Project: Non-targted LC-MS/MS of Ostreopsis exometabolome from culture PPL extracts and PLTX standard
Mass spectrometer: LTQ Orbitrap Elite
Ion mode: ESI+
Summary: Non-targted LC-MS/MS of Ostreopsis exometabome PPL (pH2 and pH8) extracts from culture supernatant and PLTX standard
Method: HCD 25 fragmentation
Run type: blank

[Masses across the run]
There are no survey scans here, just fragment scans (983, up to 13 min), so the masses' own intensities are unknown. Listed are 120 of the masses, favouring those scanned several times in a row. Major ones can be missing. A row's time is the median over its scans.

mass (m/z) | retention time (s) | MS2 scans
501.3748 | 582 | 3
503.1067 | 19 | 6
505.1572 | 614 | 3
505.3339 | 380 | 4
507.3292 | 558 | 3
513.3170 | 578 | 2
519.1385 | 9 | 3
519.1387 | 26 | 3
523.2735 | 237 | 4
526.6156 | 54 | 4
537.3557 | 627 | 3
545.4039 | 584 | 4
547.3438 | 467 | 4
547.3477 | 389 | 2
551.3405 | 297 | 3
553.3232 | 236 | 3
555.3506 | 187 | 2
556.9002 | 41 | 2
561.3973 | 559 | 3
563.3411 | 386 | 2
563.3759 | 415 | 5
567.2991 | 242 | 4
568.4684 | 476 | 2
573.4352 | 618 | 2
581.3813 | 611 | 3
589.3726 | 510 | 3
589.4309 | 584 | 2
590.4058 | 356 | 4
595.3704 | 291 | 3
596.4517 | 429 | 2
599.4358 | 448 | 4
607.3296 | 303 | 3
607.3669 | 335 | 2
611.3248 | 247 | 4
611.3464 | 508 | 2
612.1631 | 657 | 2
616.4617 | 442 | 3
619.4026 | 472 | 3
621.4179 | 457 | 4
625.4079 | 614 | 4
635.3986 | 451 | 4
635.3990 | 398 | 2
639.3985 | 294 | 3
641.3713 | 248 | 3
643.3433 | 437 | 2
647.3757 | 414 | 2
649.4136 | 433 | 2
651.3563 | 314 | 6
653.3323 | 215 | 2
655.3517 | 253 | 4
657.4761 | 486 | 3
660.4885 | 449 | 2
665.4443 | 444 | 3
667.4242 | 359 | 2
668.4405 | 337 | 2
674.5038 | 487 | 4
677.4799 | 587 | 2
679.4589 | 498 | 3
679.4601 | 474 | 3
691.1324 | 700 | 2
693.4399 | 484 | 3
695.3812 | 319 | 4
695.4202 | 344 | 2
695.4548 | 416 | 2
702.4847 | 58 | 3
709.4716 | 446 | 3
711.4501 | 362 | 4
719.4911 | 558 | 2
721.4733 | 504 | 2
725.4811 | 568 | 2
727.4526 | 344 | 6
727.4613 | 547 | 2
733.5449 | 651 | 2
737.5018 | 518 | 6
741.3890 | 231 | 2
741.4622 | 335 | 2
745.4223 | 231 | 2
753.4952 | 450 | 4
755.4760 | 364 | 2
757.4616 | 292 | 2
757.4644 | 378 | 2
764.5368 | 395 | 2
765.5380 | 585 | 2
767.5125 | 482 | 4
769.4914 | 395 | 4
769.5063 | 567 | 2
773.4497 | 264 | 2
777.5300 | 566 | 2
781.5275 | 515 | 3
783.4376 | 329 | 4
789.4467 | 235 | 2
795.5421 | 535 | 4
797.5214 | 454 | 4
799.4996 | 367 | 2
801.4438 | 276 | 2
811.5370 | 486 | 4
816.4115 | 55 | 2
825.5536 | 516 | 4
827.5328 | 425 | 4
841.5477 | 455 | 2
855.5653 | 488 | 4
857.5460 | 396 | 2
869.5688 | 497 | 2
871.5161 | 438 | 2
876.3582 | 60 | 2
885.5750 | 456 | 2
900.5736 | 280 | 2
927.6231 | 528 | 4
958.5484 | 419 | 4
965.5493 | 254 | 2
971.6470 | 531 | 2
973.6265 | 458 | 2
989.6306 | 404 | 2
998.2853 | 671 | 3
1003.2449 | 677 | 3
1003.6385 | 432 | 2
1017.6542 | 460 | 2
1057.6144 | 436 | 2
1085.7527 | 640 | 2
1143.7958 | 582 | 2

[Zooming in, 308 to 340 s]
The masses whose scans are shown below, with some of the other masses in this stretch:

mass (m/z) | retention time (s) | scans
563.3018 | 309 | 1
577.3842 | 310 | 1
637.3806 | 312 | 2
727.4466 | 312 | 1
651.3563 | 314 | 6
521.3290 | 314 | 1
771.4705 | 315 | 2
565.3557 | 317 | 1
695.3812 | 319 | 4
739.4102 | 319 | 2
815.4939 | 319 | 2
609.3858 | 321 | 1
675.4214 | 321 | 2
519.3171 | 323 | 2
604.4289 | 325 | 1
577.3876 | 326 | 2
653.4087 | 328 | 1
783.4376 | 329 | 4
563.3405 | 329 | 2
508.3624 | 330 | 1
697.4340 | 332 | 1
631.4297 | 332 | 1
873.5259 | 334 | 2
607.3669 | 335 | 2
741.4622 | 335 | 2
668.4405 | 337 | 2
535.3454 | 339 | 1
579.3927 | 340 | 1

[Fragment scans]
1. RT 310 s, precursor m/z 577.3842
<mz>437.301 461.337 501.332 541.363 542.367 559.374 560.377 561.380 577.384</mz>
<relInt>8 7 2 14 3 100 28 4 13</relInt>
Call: Best ion formula, uncertain: C32H53N2O7+.
Peak formulas, by exact mass: 437.301 C24H41N2O5+; 461.337 C27H45N2O4+; 541.363 C32H49N2O5+ (loss of 2 H2O); 559.374 C32H51N2O6+ (loss of H2O); 577.384 C32H53N2O7+ precursor

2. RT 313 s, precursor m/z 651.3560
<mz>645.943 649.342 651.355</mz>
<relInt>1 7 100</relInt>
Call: The ion is C29H56NaO14+. Another ion of the same compound would help confirm this.

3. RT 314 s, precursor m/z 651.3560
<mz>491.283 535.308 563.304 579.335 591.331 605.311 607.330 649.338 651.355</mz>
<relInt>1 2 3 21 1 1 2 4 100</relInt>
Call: C29H56NaO14+; most likely C29H56O14 as [M+Na]+. No structure assigned. Another ion of the same compound would help confirm this.

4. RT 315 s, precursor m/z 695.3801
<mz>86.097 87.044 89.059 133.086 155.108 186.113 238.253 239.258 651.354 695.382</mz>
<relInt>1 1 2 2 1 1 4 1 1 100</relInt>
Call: Low-mass fragments fit 133.086 C6H13O3+, 89.059 C4H9O2+, 87.044 C4H7O2+, 86.097 C5H12N+. Possible markers: 133.086 (polyethylene glycol unit), 89.059 (polyethylene glycol unit).

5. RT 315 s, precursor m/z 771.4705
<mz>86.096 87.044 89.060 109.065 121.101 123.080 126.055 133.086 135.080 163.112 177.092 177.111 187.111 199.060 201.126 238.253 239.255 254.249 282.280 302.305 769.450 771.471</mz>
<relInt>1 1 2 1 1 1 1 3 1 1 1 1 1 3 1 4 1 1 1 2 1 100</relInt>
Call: Low-mass fragments fit 163.112 C11H15O+, 133.086 C6H13O3+, 126.055 C6H8NO2+, 123.080 C8H11O+, 121.101 C9H13+, 109.065 C7H9O+, 89.060 C4H9O2+, 87.044 C4H7O2+, 86.096 C5H12N+. Possible markers: 133.086 (polyethylene glycol unit), 89.060 (polyethylene glycol unit), 86.096 (leucine or isoleucine immonium).

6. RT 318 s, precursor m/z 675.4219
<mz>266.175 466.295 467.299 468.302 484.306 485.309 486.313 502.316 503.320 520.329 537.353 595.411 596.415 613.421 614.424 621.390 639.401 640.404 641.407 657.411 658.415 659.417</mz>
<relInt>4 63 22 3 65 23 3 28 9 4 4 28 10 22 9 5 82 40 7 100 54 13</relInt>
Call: Candidate ion formulas, none certain: C37H59N2O9+, score 0.51. Top candidate: [M+H]+ of C37H58N2O9. Assuming C37H59N2O9+: fragments: 657.411 C37H57N2O8+, 639.401 C37H55N2O7+, 621.390 C37H53N2O6+, 613.421 C36H57N2O6+, 595.411 C36H55N2O5+, 537.353 C29H49N2O7+, 502.316 C29H44NO6+, 484.306 C29H42NO5+, 466.295 C29H40NO4+. Mass differences fit H2O to 657.411, 2 H2O to 639.401.

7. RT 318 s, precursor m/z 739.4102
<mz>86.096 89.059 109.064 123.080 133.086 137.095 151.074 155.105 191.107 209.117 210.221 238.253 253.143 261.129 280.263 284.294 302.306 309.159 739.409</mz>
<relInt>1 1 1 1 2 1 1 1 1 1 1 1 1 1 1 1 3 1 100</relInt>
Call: Low-mass fragments fit 133.086 C6H13O3+, 89.059 C4H9O2+, 86.096 C5H12N+. Possible markers: 133.086 (polyethylene glycol unit), 89.059 (polyethylene glycol unit), 86.096 (leucine or isoleucine immonium).

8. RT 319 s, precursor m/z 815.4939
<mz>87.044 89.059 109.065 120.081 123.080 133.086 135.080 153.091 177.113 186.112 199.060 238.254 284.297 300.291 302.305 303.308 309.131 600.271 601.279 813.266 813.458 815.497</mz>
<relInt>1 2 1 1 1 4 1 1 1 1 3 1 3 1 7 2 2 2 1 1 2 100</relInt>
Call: Low-mass fragments fit 153.091 C9H13O2+, 135.080 C9H11O+, 133.086 C6H13O3+, 123.080 C8H11O+, 120.081 C8H10N+, 109.065 C7H9O+, 89.059 C4H9O2+, 87.044 C4H7O2+. Possible markers: 133.086 (polyethylene glycol unit), 89.059 (polyethylene glycol unit).

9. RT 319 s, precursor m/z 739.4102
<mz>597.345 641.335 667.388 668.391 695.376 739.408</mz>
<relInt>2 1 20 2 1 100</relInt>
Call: Best ion formula, uncertain: C33H64NaO16+. Another ion of the same compound would help confirm this.

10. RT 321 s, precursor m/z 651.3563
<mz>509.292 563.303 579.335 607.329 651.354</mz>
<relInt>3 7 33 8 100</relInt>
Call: Best ion formula, uncertain: C29H56NaO14+. Another ion of the same compound would help confirm this.
Peak formulas, by exact mass: 509.292 C22H46NaO11+; 651.354 C29H56NaO14+ precursor

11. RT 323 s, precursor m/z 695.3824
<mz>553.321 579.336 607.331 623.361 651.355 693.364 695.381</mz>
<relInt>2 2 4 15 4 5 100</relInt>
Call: C31H60NaO15+; most likely C31H60O15 as [M+Na]+. No structure assigned. Another ion of the same compound would help confirm this.

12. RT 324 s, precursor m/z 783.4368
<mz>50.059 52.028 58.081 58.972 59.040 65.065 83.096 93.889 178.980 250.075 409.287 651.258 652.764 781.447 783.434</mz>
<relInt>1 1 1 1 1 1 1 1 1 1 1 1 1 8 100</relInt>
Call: Best ion formula, uncertain: C35H68NaO17+. Another ion of the same compound would help confirm this.

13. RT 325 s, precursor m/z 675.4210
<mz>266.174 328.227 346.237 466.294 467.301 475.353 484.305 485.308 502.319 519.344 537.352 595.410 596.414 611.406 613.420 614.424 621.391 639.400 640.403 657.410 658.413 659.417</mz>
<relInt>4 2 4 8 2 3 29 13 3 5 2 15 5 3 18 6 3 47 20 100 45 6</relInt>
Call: Mass differences fit H2O to 657.410, 2 H2O to 639.400.

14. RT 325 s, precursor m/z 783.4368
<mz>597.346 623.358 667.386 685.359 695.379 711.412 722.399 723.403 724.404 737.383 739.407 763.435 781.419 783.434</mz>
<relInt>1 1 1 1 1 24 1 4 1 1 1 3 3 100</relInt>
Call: Best ion formula, uncertain: C35H68NaO17+. Another ion of the same compound would help confirm this.

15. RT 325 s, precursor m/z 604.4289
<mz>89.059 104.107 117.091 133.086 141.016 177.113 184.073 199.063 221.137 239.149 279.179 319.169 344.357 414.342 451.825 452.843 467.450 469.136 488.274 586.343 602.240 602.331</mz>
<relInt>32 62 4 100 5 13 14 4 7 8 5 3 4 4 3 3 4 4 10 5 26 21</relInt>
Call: Low-mass fragments fit 133.086 C6H13O3+, 104.107 C5H14NO+, 89.059 C4H9O2+. Possible markers: 133.086 (polyethylene glycol unit), 104.107 (choline), 89.059 (polyethylene glycol unit).

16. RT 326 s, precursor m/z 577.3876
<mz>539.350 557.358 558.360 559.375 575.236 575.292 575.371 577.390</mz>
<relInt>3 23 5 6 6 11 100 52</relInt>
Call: Candidate ion formulas, none certain: C30H58O8P+, score 0.72. Top candidate: [M+H]+ of C30H57O8P.

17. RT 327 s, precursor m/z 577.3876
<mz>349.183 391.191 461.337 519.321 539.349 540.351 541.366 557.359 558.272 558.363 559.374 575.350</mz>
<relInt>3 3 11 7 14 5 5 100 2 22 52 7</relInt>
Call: Candidate ion formulas, none certain: C32H53N2O7+, score 0.35. Mass differences fit H2O to 559.374.

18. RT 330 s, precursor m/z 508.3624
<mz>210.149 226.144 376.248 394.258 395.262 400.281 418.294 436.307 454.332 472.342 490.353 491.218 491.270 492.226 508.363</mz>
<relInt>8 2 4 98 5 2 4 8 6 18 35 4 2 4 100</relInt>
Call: Best ion formula, uncertain: C29H50NO6+.
Peak formulas, by exact mass: 210.149 C12H20NO2+; 376.248 C22H34NO4+; 394.258 C22H36NO5+; 418.294 C25H40NO4+ (loss of C4H10O2); 436.307 C25H42NO5+ (loss of C4H8O); 454.332 C29H44NO3+ (loss of 3 H2O); 472.342 C29H46NO4+ (loss of 2 H2O); 490.353 C29H48NO5+ (loss of H2O); 508.363 C29H50NO6+ precursor

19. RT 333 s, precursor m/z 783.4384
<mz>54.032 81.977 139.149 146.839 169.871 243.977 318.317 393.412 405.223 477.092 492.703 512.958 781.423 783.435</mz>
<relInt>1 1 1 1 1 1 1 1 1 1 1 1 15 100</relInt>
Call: Best ion formula, uncertain: C35H68NaO17+. Another ion of the same compound would help confirm this.

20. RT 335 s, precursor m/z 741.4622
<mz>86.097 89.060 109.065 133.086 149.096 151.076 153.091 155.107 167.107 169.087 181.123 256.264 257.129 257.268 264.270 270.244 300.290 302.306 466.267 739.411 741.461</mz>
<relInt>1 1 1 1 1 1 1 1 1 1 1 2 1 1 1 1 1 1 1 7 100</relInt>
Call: Low-mass fragments fit 149.096 C10H13O+, 133.086 C6H13O3+, 109.065 C7H9O+, 89.060 C4H9O2+, 86.097 C5H12N+. Possible markers: 133.086 (polyethylene glycol unit), 89.060 (polyethylene glycol unit).

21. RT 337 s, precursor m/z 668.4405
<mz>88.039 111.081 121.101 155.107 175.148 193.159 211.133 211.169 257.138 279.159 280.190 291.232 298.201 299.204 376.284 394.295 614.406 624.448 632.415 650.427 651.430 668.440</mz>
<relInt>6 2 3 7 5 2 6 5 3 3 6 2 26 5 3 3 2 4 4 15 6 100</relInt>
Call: The ion is C36H62NO10+.
Peak formulas, by exact mass: 88.039 C3H6NO2+; 111.081 C7H11O+; 121.101 C9H13+; 155.107 C9H15O2+; 175.148 C13H19+; 193.159 C13H21O+; 211.133 C12H19O3+; 211.169 C13H23O2+; 257.138 C13H21O5+; 279.159 C16H23O4+; 280.190 C16H26NO3+; 291.232 C19H31O2+; 298.201 C16H28NO4+; 376.284 C23H38NO3+; 394.295 C23H40NO4+; 614.406 C36H56NO7+ (loss of 3 H2O); 624.448 C35H62NO8+ (loss of CO2); 632.415 C36H58NO8+ (loss of 2 H2O); 650.427 C36H60NO9+ (loss of H2O); 668.440 C36H62NO10+ precursor

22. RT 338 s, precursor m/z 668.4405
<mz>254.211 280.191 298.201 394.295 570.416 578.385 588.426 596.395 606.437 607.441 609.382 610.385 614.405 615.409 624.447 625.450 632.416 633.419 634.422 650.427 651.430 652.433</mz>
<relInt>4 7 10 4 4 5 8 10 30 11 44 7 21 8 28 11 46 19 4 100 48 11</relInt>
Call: C36H62NO10+; most likely C36H61NO10 as [M+H]+. No structure assigned.
Peak formulas, by exact mass: 254.211 C15H28NO2+; 280.191 C16H26NO3+; 298.201 C16H28NO4+; 394.295 C23H40NO4+; 570.416 C35H56NO5+; 578.385 C36H52NO5+; 588.426 C35H58NO6+ (loss of CH4O4); 596.395 C36H54NO6+; 606.437 C35H60NO7+ (loss of CH2O3); 614.405 C36H56NO7+ (loss of 3 H2O); 624.447 C35H62NO8+ (loss of CO2); 632.416 C36H58NO8+ (loss of 2 H2O); 650.427 C36H60NO9+ (loss of H2O)

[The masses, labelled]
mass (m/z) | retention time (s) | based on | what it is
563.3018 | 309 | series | likely a PEG-type polymer or detergent, in a series with steps of C2H4O
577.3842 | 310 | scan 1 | tentatively C32H53N2O7+
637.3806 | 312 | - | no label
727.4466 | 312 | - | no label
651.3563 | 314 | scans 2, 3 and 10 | probably C29H56O14 [M+Na]+, in a PEG-type series, so probably a contaminant
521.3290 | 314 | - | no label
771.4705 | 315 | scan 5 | no label
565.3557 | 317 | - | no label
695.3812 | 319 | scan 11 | probably C31H60O15 [M+Na]+, in a PEG-type series, so probably a contaminant
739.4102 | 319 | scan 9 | tentatively C33H64NaO16+, in a PEG-type series, so probably a contaminant
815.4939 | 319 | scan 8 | no label
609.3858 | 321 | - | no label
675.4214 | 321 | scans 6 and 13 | no label
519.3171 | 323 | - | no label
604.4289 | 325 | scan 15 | no label
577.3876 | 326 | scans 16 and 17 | no label
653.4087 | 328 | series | likely a PEG-type polymer or detergent, in a series with steps of C2H4O
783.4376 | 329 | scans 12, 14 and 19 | tentatively C35H68NaO17+, in a PEG-type series, so probably a contaminant
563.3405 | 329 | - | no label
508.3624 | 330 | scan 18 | tentatively C29H50NO6+
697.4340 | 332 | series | likely a PEG-type polymer or detergent, in a series with steps of C2H4O
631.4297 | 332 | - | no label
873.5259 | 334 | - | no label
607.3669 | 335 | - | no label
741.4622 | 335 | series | likely a PEG-type polymer or detergent, in a series with steps of C2H4O
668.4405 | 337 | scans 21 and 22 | probably C36H61NO10 [M+H]+
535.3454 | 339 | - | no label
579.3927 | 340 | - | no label